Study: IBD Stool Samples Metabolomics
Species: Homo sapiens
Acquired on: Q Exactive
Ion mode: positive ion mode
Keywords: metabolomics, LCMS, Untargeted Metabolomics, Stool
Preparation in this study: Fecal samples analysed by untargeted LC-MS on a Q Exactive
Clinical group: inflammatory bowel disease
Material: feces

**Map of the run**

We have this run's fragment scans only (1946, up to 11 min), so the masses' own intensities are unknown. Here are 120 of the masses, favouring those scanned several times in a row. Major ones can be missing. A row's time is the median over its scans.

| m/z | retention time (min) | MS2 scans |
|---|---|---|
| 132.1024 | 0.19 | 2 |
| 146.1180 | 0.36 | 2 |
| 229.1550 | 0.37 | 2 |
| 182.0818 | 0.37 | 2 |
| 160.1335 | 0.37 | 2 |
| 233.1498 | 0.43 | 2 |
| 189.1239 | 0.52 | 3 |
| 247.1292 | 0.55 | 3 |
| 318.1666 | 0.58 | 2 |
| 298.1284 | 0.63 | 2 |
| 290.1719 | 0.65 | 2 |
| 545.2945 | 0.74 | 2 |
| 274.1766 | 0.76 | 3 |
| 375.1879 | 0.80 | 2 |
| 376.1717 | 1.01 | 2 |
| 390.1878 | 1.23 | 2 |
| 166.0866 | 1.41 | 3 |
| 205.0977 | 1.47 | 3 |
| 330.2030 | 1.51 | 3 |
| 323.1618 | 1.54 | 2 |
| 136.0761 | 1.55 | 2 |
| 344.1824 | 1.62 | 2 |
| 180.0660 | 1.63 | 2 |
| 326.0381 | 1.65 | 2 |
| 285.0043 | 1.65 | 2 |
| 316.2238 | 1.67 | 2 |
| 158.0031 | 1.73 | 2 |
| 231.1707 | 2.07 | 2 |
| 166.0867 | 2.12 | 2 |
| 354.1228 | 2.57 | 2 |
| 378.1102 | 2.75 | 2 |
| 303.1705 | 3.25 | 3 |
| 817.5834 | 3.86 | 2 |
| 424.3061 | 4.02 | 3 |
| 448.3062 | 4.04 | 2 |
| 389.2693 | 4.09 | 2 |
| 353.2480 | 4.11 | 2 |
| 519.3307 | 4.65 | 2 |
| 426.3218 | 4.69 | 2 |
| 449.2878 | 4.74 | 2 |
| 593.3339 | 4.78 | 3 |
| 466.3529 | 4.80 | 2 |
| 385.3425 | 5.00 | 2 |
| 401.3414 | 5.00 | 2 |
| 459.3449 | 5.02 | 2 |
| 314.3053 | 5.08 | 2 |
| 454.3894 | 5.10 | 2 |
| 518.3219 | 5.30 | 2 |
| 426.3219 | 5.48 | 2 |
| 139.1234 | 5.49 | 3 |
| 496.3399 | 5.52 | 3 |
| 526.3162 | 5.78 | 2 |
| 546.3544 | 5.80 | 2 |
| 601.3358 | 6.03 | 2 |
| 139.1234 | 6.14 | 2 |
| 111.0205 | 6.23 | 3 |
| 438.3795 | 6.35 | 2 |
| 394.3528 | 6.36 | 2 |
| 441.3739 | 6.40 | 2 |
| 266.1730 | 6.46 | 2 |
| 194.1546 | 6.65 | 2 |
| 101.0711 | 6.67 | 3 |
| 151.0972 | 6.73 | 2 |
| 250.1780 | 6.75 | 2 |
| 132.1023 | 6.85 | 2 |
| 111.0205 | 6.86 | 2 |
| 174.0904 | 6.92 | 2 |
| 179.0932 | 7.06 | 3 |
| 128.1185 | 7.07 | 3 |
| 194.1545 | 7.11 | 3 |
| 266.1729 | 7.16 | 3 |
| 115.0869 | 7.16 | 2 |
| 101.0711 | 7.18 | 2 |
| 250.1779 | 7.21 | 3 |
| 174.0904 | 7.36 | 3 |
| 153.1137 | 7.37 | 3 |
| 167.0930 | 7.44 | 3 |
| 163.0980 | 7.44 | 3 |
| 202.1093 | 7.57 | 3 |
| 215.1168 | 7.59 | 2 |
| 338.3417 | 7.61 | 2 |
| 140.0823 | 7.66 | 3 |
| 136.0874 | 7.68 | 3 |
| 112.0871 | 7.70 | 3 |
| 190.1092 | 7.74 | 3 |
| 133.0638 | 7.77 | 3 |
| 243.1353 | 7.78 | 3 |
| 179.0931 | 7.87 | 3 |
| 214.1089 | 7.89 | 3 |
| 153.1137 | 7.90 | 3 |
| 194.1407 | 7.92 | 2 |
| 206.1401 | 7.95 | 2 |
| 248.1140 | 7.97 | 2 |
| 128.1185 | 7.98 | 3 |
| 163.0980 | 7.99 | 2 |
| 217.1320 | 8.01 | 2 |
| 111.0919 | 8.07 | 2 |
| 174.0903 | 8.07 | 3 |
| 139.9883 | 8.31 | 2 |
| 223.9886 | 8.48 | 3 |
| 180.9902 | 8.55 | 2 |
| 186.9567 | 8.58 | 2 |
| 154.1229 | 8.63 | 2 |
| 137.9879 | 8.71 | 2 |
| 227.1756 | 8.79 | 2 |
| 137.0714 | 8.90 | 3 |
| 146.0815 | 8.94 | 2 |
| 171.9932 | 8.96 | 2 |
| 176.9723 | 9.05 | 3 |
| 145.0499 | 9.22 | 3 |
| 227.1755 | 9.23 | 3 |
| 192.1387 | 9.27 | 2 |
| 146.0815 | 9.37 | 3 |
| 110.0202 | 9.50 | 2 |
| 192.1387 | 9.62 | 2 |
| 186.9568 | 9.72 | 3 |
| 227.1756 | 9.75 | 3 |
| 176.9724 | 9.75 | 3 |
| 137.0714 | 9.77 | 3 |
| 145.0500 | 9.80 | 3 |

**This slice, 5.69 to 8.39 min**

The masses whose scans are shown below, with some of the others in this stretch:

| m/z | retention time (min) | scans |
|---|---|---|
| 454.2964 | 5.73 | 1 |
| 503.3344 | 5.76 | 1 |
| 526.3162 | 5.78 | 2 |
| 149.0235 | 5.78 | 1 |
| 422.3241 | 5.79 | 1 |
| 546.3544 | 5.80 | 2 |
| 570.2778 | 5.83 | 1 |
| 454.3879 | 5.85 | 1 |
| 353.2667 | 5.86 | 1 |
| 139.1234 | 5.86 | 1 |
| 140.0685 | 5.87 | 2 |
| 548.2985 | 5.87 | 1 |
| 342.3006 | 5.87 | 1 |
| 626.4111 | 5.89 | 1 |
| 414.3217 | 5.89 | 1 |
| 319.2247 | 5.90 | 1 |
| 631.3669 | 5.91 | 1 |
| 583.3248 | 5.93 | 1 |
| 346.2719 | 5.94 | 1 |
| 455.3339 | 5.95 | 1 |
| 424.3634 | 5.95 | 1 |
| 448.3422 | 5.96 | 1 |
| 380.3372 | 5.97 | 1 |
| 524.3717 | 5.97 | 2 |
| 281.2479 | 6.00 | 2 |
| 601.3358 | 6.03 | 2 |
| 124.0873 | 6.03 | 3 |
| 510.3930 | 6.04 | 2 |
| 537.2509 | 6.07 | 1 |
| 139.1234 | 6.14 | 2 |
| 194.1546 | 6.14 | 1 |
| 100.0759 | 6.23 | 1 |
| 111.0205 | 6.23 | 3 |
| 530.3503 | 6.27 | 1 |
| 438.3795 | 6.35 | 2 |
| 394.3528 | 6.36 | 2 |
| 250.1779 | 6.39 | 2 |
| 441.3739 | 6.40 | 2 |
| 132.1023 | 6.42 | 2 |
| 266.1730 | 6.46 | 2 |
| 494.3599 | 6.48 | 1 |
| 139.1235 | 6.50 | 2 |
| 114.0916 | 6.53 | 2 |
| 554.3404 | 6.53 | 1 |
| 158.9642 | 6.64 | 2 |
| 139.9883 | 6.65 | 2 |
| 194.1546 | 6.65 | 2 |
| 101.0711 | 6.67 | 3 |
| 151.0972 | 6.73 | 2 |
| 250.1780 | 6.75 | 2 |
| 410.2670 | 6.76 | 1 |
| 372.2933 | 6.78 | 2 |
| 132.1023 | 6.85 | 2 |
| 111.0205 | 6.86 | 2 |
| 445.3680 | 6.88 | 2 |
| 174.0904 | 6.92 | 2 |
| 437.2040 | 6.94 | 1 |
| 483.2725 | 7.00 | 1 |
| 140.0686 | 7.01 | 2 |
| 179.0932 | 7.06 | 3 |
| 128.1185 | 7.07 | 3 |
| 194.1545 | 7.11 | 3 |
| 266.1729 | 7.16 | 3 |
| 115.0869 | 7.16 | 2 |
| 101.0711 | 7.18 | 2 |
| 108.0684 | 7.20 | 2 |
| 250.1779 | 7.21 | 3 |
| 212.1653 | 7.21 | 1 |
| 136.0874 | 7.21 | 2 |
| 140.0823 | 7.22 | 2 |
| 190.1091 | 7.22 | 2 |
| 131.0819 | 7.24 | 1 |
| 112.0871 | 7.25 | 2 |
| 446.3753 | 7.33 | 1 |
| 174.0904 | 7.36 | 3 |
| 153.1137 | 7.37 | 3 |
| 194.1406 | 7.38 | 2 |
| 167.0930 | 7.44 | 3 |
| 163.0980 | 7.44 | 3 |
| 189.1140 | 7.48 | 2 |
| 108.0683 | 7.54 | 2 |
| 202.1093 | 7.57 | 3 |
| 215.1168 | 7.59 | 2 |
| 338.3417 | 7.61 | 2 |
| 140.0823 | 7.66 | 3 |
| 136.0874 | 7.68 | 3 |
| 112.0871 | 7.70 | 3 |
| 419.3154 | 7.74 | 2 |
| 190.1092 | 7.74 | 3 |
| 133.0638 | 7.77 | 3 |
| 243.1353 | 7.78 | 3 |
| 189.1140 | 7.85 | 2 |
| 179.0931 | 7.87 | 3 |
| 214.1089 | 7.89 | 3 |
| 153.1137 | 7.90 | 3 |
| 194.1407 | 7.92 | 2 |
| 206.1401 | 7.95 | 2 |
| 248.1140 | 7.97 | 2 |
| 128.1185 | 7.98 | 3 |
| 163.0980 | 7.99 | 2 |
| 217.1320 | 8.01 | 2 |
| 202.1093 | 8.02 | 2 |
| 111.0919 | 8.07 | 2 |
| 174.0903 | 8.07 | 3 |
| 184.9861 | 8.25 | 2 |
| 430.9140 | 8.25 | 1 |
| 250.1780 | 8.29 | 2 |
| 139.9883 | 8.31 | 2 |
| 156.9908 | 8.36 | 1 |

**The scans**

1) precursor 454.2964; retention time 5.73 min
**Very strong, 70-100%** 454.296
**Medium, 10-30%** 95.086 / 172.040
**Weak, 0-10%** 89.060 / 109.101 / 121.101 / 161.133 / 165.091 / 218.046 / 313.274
Small ions: 161.133 C12H17+, 121.101 C9H13+, 109.101 C8H13+, 95.086 C7H11+, 89.060 C4H9O2+. No formula scored well. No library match.

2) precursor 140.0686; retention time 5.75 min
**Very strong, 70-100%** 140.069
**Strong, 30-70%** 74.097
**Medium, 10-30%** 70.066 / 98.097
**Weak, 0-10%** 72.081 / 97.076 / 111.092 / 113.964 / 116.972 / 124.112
Best ion formula, uncertain: C5H11NNaO2+. The call may need more than this one scan.

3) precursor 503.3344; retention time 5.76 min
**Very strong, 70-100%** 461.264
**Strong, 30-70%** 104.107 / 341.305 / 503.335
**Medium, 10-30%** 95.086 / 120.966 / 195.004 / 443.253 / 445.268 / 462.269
Best ion formula, uncertain: C28H48NaO6+. A better scan would help confirm this. Much of the strong signal is not assigned to this ion.

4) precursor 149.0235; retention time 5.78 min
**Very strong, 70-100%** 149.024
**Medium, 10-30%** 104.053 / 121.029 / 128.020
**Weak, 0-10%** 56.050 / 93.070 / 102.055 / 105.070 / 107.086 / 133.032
Composition C8H5O3+; not identified further. A better scan would help confirm this.

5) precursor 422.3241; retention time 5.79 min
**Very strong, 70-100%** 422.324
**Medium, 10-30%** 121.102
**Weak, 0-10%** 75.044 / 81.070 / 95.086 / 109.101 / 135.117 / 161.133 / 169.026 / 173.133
Likely formula C23H45NO4 ([M+Na]+, ion C23H45NNaO4+). Confidence 0.88. Class: Carboxylic acids and derivatives. Another ion of the same compound would help confirm this.
Peak assignments:
422.324: C23H45NNaO4+ (precursor)
173.133: C13H17+
161.133: C12H17+
135.117: C10H15+
121.102: C9H13+
109.101: C8H13+
95.086: C7H11+
81.070: C6H9+
75.044: C3H7O2+

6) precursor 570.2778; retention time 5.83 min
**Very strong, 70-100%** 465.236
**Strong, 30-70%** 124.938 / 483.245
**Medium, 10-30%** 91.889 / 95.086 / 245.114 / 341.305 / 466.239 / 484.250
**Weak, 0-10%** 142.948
Small ions: 95.086 C7H11+. No formula scored well. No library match.

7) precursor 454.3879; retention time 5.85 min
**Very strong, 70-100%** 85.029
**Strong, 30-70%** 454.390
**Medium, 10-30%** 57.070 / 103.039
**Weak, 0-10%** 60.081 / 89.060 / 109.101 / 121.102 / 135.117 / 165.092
Best ion formula, uncertain: C27H52NO4+. A better scan would help confirm this. Confidence 0.88.
Peak assignments:
454.390: C27H52NO4+ (precursor)
165.092: C10H13O2+
135.117: C10H15+
121.102: C9H13+
109.101: C8H13+
103.039: C4H7O3+
85.029: C4H5O2+
60.081: C3H10N+
57.070: C4H9+

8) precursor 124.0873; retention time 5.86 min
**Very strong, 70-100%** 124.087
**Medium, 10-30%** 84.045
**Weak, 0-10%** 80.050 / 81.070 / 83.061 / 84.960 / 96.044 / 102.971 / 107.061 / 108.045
Best ion formula, uncertain: C6H10N3+. The call may need more than this one scan.

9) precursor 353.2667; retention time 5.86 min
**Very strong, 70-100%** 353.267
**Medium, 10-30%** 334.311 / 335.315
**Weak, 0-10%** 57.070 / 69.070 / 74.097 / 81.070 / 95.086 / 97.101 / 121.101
Likely formula C19H38O4 ([M+Na]+, ion C19H38NaO4+). Confidence 0.90. Class: Fatty Acyls. Another ion of the same compound would help confirm this.
Peak assignments:
353.267: C19H38NaO4+ (precursor)
121.101: C9H13+
97.101: C7H13+
95.086: C7H11+
81.070: C6H9+
69.070: C5H9+
57.070: C4H9+

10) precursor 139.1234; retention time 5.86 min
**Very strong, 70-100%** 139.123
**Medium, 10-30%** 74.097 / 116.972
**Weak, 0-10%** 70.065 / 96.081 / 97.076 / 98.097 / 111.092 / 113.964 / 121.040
Best ion formula, uncertain: C8H15N2+. A better scan would help confirm this. Confidence 0.72.
Peak assignments:
139.123: C8H15N2+ (precursor)
111.092: C6H11N2+ loss of C2H4
98.097: C6H12N+ loss of C2H3N
97.076: C5H9N2+ loss of C3H6
96.081: C6H10N+ loss of C2H5N
74.097: C4H12N+ loss of C4H3N
70.065: C4H8N+ loss of C4H7N

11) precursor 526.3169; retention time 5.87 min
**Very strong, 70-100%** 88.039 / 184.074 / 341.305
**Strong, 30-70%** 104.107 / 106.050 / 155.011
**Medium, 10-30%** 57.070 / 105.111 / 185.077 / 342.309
A weak lead: LPS 18:0, C24H48NO9P, [M+H]+. Confidence 0.92.
Peak assignments:
341.305: C21H41O3+ loss of C3H8NO6P
184.074: C5H15NO4P+
155.011: C3H8O5P+
106.050: C3H8NO3+
104.107: C5H14NO+
88.039: C3H6NO2+
57.070: C4H9+

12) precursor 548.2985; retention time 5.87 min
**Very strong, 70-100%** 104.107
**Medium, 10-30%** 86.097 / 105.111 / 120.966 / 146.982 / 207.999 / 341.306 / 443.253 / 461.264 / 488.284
A weak lead: LPS 18:0, C24H48NO9P, [M+Na]+. Confidence 0.66.
Peak assignments:
461.264: C21H43NaO7P+ loss of C3H5NO2
443.253: C21H41NaO6P+ loss of C3H7NO3
341.306: C21H41O3+
207.999: C3H8NNaO6P+
146.982: C2H5NaO4P+
104.107: C5H14NO+
86.097: C5H12N+

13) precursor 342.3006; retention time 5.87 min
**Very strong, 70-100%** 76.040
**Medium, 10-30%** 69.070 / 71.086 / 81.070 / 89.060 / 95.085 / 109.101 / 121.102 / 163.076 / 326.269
[M+H]+ of C20H39NO3; a weak lead is N-octadecanoyl-glycine, CCCCCCCCCCCCCCCCCC(=O)NCC(=O)O or something close to it. Confidence 0.69.
Peak assignments:
326.269: C19H36NO3+ loss of CH4
121.102: C9H13+
109.101: C8H13+
95.085: C7H11+
81.070: C6H9+
76.040: C2H6NO2+
71.086: C5H11+
69.070: C5H9+

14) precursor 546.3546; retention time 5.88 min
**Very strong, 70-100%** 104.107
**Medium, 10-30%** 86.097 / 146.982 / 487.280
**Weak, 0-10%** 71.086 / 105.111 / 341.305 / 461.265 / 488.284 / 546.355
Likely formula C26H54NO7P ([M+Na]+, ion C26H54NNaO7P+). Confidence 0.98. Class: Glycerophospholipids.
Peak assignments:
546.355: C26H54NNaO7P+ (precursor)
487.280: C23H45NaO7P+ loss of C3H9N
341.305: C21H41O3+
146.982: C2H5NaO4P+
104.107: C5H14NO+
86.097: C5H12N+

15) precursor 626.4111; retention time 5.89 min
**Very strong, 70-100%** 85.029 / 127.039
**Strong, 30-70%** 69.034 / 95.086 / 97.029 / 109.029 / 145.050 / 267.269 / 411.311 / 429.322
[M+NH4]+ of C30H56O12; a weak lead is CCCCCCCCCCCCCCCCCC(=O)OCC1OC(OC2OC(CO)C(O)C(O)C2O)C(O)C(O)C1O or something close to it. Confidence 0.52.
Peak assignments:
429.322: C24H45O6+ loss of C6H15NO6
267.269: C18H35O+
145.050: C6H9O4+
127.039: C6H7O3+
109.029: C6H5O2+
97.029: C5H5O2+
95.086: C7H11+
85.029: C4H5O2+
69.034: C4H5O+

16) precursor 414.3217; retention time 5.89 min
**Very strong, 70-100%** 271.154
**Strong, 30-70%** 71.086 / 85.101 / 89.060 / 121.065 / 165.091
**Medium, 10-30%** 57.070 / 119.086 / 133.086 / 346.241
[M+NH4]+ of C23H40O5; a weak lead is nonoxynol 4, CCCCCCCCCc1ccc(OCCOCCOCCOCCO)cc1 or something close to it. Confidence 0.51.
Peak assignments:
271.154: C14H23O5+ loss of C9H21N
165.091: C10H13O2+
121.065: C8H9O+
119.086: C9H11+
85.101: C6H13+
71.086: C5H11+
57.070: C4H9+

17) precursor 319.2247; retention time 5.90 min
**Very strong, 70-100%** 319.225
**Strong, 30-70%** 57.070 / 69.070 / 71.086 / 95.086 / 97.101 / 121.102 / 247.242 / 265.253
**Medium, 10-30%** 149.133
Best ion formula, uncertain: C18H32NaO3+. Confidence 0.50.
Peak assignments:
319.225: C18H32NaO3+ (precursor)
149.133: C11H17+ loss of C7H15NaO3
121.102: C9H13+ loss of C9H19NaO3
97.101: C7H13+
95.086: C7H11+
71.086: C5H11+
69.070: C5H9+
57.070: C4H9+

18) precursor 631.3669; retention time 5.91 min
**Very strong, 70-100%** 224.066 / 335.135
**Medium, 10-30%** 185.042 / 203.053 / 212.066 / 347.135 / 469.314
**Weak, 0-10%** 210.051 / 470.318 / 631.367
Appears at about the same time as scan 15, and together they fit one molecule, C30H56O12, as [M+NH4]+ there and [M+Na]+ here. The ion is then C30H56NaO12+.
Possible structures for C30H56O12 [M+Na]+ (probability):
CCCCCCCCCCCCCCCCCC(=O)OCC1(OC2OC(CO)C(O)C(O)C2O)OC(CO)C(O)C1O: 0.10
CCCCCCCCCCCCCCCCCC(=O)OC1C(OC2(CO)OC(CO)C(O)C2O)OC(CO)C(O)C1O: 0.05
CC(C)CCCCCCCCCCCCCCC(=O)OCC1(OC2OC(CO)C(O)C(O)C2O)OC(CO)C(O)C1O: 0.04
CCCCCCCCCCCCCCCCCC(=O)OCC1OC(OC2(CO)OC(CO)C(O)C2O)C(O)C(O)C1O: 0.04
other: 0.77
Peak assignments:
631.367: C30H56NaO12+ (precursor)
469.314: C24H46NaO7+ loss of C6H10O5
347.135: C15H23O9+
335.135: C14H23O9+
203.053: C6H12NaO6+
185.042: C6H10NaO5+

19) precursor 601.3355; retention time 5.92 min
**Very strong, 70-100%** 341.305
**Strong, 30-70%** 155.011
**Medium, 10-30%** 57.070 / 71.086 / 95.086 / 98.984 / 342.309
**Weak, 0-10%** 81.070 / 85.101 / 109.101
Likely the lipid LPI 18:0 (C27H53O12P, [M+H]+). Confidence 0.73.
Peak assignments:
341.305: C21H41O3+
155.011: C3H8O5P+
109.101: C8H13+
98.984: H4O4P+
95.086: C7H11+
85.101: C6H13+
81.070: C6H9+
71.086: C5H11+
57.070: C4H9+

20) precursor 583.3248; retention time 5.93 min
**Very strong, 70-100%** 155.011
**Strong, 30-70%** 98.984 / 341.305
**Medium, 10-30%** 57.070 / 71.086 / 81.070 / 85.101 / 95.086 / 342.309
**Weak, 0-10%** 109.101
Likely the lipid LPI 18:0 (C27H53O12P, [M+H-H2O]+). Confidence 0.80.
Peak assignments:
341.305: C21H41O3+
155.011: C3H8O5P+
109.101: C8H13+
98.984: H4O4P+
95.086: C7H11+
85.101: C6H13+
81.070: C6H9+
71.086: C5H11+
57.070: C4H9+

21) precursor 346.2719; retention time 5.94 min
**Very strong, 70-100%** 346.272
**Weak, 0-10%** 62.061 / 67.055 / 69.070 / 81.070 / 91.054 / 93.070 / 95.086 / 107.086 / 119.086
A weak lead: NAE 18:2, C20H37NO2, [M+Na]+. Confidence 0.56.
Peak assignments:
346.272: C20H37NNaO2+ (precursor)
119.086: C9H11+
107.086: C8H11+
95.086: C7H11+
93.070: C7H9+
91.054: C7H7+
81.070: C6H9+
69.070: C5H9+
67.055: C5H7+
62.061: C2H8NO+

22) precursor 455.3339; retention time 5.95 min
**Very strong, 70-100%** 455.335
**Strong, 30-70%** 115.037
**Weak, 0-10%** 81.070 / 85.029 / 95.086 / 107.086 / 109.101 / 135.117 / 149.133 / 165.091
Best ion formula, uncertain: C24H48NaO6+. A better scan would help confirm this. Confidence 0.73.
Peak assignments:
455.335: C24H48NaO6+ (precursor)
165.091: C10H13O2+
149.133: C11H17+
135.117: C10H15+
115.037: C3H8NaO3+
109.101: C8H13+
107.086: C8H11+
95.086: C7H11+
85.029: C4H5O2+
81.070: C6H9+

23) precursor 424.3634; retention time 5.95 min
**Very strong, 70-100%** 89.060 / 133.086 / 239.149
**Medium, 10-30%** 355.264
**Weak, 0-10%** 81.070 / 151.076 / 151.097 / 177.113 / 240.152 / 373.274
[M+NH4]+ of C22H46O6; probably Laureth-5, CCCCCCCCCCCCOCCOCCOCCOCCOCCO or a near isomer. Confidence 0.75. Class: Organooxygen compounds.
Peak assignments:
239.149: C10H23O6+ loss of C12H27N
151.097: C6H15O4+
151.076: C9H11O2+
81.070: C6H9+

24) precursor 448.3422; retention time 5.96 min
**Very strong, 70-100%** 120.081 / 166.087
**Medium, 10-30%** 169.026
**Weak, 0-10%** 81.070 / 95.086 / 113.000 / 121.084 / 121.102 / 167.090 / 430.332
Composition C27H46NO4+; not identified further. Confidence 1.00. Class: Carboxylic acids and derivatives.
Peak assignments:
430.332: C27H44NO3+ loss of H2O
166.087: C9H12NO2+
120.081: C8H10N+
95.086: C7H11+
81.070: C6H9+

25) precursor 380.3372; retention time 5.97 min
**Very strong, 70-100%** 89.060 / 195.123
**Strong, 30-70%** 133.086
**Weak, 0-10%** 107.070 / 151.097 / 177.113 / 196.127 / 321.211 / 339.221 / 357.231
[M+NH4]+ of C20H42O5; a weak lead is 3,6,9,12-Tetraoxatetracosan-1-ol, CCCCCCCCCCCCOCCOCCOCCOCCO or something close to it. Confidence 0.69. Class: Organooxygen compounds.
Peak assignments:
195.123: C8H19O5+ loss of C12H27N
151.097: C6H15O4+
107.070: C4H11O3+

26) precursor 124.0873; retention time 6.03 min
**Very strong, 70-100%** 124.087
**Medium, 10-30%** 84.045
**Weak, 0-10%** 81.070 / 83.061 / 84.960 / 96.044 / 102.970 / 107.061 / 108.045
Best ion formula, uncertain: C6H10N3+.

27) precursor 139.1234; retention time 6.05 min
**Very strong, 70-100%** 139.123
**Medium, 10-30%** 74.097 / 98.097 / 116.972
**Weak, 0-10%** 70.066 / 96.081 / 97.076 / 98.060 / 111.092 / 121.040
Best ion formula, uncertain: C8H15N2+. A better scan would help confirm this. Confidence 0.83.
Peak assignments:
139.123: C8H15N2+ (precursor)
111.092: C6H11N2+ loss of C2H4
98.097: C6H12N+ loss of C2H3N
97.076: C5H9N2+ loss of C3H6
96.081: C6H10N+ loss of C2H5N
74.097: C4H12N+ loss of C4H3N
70.066: C4H8N+ loss of C4H7N

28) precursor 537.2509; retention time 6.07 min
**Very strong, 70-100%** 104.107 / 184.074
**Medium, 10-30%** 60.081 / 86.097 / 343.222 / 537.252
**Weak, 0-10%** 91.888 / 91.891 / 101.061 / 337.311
Small ions: 104.107 C5H14NO+, 86.097 C5H12N+, 60.081 C3H10N+. No formula scored well. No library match.

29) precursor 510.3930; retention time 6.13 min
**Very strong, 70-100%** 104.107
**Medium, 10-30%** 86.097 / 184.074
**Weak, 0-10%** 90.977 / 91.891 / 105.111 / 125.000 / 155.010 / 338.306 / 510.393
Likely formula C26H56NO6P ([M+H]+, ion C26H57NO6P+). Confidence 0.96. Class: Glycerophospholipids.
Peak assignments:
510.393: C26H57NO6P+ (precursor)
184.074: C5H15NO4P+
155.010: C3H8O5P+
125.000: C2H6O4P+
104.107: C5H14NO+
86.097: C5H12N+

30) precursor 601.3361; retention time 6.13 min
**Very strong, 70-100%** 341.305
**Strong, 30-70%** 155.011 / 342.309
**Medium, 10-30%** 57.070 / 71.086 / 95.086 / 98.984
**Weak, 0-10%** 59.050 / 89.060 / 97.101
A weak lead: LPI 18:0, C27H53O12P, [M+H]+. Confidence 0.69.
Peak assignments:
341.305: C21H41O3+
155.011: C3H8O5P+
98.984: H4O4P+
97.101: C7H13+
95.086: C7H11+
89.060: C4H9O2+
71.086: C5H11+
59.050: C3H7O+
57.070: C4H9+

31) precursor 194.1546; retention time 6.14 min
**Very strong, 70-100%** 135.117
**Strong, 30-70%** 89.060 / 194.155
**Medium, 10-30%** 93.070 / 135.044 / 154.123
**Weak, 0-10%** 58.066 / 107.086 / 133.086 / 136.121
Best ion formula, uncertain: C12H20NO+. The call may need more than this one scan. Confidence 0.73.
Peak assignments:
194.155: C12H20NO+ (precursor)
154.123: C9H16NO+ loss of C3H4
135.117: C10H15+ loss of C2H5NO
107.086: C8H11+ loss of C4H9NO
93.070: C7H9+ loss of C5H11NO
58.066: C3H8N+ loss of C9H12O

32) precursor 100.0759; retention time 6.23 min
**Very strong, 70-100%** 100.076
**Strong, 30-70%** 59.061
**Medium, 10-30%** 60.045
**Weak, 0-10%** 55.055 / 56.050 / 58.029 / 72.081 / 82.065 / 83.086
Composition C5H10NO+; not identified further.

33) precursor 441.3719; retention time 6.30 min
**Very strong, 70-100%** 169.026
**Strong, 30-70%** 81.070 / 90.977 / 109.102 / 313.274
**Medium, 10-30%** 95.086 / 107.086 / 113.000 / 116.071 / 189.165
Best ion formula, uncertain: C30H49O2+. Confidence 0.66.
Peak assignments:
189.165: C14H21+
109.102: C8H13+
107.086: C8H11+
95.086: C7H11+
81.070: C6H9+

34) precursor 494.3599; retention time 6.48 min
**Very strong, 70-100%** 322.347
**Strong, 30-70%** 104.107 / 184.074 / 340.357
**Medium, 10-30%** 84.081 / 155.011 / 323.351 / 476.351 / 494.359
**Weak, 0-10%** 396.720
A weak lead: LPC O-17:1, C25H52NO6P, [M+H]+. Confidence 0.50.
Peak assignments:
494.359: C25H53NO6P+ (precursor)
476.351: C25H51NO5P+ loss of H2O
340.357: C22H46NO+ loss of C3H7O5P
322.347: C22H44N+ loss of C3H9O6P
184.074: C5H15NO4P+
155.011: C3H8O5P+
104.107: C5H14NO+
84.081: C5H10N+

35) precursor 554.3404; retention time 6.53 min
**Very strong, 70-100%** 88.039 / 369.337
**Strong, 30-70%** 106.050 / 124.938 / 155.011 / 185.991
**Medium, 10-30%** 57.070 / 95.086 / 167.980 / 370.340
Small ions: 106.050 C3H8NO3+, 95.086 C7H11+, 88.039 C3H6NO2+, 57.070 C4H9+. No formula scored well. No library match.

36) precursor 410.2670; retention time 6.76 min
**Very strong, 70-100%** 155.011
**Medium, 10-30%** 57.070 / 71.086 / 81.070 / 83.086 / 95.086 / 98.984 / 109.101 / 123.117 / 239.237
[M+NH4]+ of C19H37O6P; a weak lead is CPA(16:0/0:0), CCCCCCCCCCCCCCCC(=O)OCC1COP(=O)(O)O1 or something close to it. Confidence 0.69.
Peak assignments:
239.237: C16H31O+ loss of C3H10NO5P
155.011: C3H8O5P+
123.117: C9H15+
109.101: C8H13+
98.984: H4O4P+
95.086: C7H11+
83.086: C6H11+
81.070: C6H9+
71.086: C5H11+
57.070: C4H9+

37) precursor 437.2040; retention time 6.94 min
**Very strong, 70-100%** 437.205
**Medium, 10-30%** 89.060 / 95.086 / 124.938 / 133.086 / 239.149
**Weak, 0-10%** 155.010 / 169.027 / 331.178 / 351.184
Best ion formula, uncertain: C20H29N4O7+. The call may need more than this one scan. Confidence 0.58.
Peak assignments:
437.205: C20H29N4O7+ (precursor)
239.149: C10H23O6+ loss of C10H6N4O
133.086: C6H13O3+
95.086: C7H11+
89.060: C4H9O2+

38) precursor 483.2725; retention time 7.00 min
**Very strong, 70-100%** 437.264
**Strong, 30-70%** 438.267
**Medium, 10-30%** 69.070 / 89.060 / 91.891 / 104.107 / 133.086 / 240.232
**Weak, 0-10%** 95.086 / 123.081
Small ions: 133.086 C6H13O3+, 123.081 C8H11O+, 104.107 C5H14NO+, 95.086 C7H11+, 89.060 C4H9O2+, 69.070 C5H9+. No formula scored well. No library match.

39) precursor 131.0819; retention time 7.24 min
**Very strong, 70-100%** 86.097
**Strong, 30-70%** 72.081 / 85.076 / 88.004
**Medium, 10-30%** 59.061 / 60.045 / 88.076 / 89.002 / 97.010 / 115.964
Likely formula C5H10N2O2 ([M+H]+, ion C5H11N2O2+). Much of the strong signal is not assigned to this ion.

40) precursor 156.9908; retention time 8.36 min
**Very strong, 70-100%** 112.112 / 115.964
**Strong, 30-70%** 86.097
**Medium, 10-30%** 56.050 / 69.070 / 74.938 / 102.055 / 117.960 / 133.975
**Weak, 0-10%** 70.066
Likely inorganic or metal-containing ion. A better scan would help confirm this. Confidence 0.78.

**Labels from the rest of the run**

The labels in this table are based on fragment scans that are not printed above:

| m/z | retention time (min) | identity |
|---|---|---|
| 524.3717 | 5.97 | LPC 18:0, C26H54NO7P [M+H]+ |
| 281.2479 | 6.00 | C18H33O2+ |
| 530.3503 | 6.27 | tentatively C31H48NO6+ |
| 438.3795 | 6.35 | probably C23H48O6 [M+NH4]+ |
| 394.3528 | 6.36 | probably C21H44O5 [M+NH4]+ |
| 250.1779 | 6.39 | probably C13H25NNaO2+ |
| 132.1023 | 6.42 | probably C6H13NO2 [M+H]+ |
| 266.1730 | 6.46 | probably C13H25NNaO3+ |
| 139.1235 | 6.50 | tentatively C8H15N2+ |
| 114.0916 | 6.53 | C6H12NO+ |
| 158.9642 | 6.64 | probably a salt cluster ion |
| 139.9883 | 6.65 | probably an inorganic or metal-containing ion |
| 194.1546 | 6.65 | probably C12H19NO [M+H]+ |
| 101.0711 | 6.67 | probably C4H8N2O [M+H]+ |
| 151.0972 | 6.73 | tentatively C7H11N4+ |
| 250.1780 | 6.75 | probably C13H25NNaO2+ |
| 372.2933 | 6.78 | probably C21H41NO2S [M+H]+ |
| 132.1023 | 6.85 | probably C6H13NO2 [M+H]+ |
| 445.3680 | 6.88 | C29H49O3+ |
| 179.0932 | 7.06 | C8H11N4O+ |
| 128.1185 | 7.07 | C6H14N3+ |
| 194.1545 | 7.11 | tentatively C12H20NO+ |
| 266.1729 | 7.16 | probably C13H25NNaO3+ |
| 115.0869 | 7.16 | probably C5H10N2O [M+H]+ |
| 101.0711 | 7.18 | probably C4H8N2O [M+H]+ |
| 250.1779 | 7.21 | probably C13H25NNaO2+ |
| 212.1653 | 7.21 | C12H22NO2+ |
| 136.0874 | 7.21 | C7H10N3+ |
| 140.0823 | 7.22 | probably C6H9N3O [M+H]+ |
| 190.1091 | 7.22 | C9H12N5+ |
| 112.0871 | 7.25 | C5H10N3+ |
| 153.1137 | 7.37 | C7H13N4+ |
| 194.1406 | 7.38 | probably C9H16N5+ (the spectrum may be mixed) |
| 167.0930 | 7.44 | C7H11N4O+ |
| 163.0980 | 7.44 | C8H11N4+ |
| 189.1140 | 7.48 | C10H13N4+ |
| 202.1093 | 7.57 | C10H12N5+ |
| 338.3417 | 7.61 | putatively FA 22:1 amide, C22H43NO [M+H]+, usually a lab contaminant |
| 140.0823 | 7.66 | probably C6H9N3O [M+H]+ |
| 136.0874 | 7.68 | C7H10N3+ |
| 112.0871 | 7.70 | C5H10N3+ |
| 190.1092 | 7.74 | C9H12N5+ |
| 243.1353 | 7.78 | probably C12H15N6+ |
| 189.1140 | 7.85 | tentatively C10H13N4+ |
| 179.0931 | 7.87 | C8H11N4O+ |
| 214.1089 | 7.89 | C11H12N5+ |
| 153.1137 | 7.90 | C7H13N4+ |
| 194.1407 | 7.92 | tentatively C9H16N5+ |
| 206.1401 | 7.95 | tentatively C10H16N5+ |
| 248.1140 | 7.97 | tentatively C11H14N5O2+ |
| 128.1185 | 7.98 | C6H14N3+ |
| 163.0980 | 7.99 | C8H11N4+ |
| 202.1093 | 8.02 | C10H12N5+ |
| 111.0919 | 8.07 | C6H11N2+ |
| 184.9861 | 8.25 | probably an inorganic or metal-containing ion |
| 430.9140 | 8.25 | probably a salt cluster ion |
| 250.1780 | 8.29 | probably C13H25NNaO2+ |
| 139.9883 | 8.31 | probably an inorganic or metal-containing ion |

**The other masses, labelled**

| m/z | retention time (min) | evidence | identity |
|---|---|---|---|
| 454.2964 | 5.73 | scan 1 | unknown |
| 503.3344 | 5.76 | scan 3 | tentatively C28H48NaO6+ (the spectrum may be mixed) |
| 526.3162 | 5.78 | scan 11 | tentatively LPS 18:0, C24H48NO9P [M+H]+ |
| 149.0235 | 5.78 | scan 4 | probably C8H5O3+ |
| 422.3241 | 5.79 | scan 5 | probably C23H45NO4 [M+Na]+ |
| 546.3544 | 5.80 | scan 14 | probably C26H54NO7P [M+Na]+ |
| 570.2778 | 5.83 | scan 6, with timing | probably [M+2Na-H]+ of the molecule that gives 526.3162 (tentatively LPS 18:0) |
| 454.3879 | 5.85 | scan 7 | tentatively C27H52NO4+ |
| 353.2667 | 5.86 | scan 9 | probably C19H38O4 [M+Na]+ |
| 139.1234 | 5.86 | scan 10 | tentatively C8H15N2+ |
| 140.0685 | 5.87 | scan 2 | tentatively C5H11NNaO2+ |
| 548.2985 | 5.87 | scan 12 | tentatively LPS 18:0, C24H48NO9P [M+Na]+ |
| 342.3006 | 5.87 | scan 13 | tentatively N-octadecanoyl-glycine or an isomer, C20H39NO3 [M+H]+ |
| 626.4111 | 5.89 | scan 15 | tentatively CCCCCCCCCCCCCCCCCC(=O)OCC1OC(OC2OC(CO)C(O)C(O)C2O)C(O)C(O)C1O or an isomer, C30H56O12 [M+NH4]+ |
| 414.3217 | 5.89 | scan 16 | tentatively nonoxynol 4 or an isomer, C23H40O5 [M+NH4]+, usually a lab contaminant |
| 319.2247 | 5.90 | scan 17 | tentatively C18H32NaO3+ |
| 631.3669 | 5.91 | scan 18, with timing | probably [M+Na]+ of the molecule that gives 626.4111 (C30H56O12) |
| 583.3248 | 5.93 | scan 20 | likely LPI 18:0, C27H53O12P [M+H-H2O]+ |
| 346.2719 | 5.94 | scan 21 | tentatively NAE 18:2, C20H37NO2 [M+Na]+ |
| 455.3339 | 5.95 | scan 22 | tentatively C24H48NaO6+ |
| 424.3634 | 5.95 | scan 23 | likely Laureth-5 or an isomer, C22H46O6 [M+NH4]+, usually a lab contaminant |
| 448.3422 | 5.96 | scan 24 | C27H46NO4+ |
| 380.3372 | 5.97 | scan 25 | tentatively 3,6,9,12-Tetraoxatetracosan-1-ol or an isomer, C20H42O5 [M+NH4]+, usually a lab contaminant |
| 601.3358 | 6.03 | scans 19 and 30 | likely LPI 18:0, C27H53O12P [M+H]+ |
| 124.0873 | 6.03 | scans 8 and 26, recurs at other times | tentatively C6H10N3+ (perhaps background, or a peak's tail) |
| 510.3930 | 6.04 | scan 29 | probably C26H56NO6P [M+H]+ |
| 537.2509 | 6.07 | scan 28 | unknown |
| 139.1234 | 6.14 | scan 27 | tentatively C8H15N2+ |
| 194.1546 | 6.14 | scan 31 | tentatively C12H20NO+ |
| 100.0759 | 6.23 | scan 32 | probably C5H10NO+ |
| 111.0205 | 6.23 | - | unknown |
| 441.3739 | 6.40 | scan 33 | tentatively C30H49O2+ |
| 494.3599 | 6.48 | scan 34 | tentatively LPC O-17:1, C25H52NO6P [M+H]+ |
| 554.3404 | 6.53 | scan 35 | unknown |
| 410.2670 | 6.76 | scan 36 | tentatively CPA(16:0/0:0) or an isomer, C19H37O6P [M+NH4]+ |
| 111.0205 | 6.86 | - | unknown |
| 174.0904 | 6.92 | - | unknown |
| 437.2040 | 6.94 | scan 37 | tentatively C20H29N4O7+ |
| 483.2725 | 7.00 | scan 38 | unknown |
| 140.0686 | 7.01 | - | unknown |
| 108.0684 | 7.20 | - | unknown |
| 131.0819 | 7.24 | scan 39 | probably C5H10N2O2 [M+H]+ (the spectrum may be mixed) |
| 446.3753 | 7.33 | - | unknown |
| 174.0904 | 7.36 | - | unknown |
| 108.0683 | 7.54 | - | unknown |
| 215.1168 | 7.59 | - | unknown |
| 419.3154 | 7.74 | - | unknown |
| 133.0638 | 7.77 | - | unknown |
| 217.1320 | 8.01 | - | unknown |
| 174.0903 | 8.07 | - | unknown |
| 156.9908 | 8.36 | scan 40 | probably an inorganic or metal-containing ion |

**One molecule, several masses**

- At 5.78 min, 2 masses probably come from one molecule, tentatively LPS 18:0 (C24H48NO9P): 526.3162 [M+H]+ and 570.2778 [M+2Na-H]+.
- At 5.89 min, 2 masses probably come from one molecule, tentatively CCCCCCCCCCCCCCCCCC(=O)OCC1OC(OC2OC(CO)C(O)C(O)C2O)C(O)C(O)C1O or an isomer (C30H56O12): 626.4111 [M+NH4]+ and 631.3669 [M+Na]+.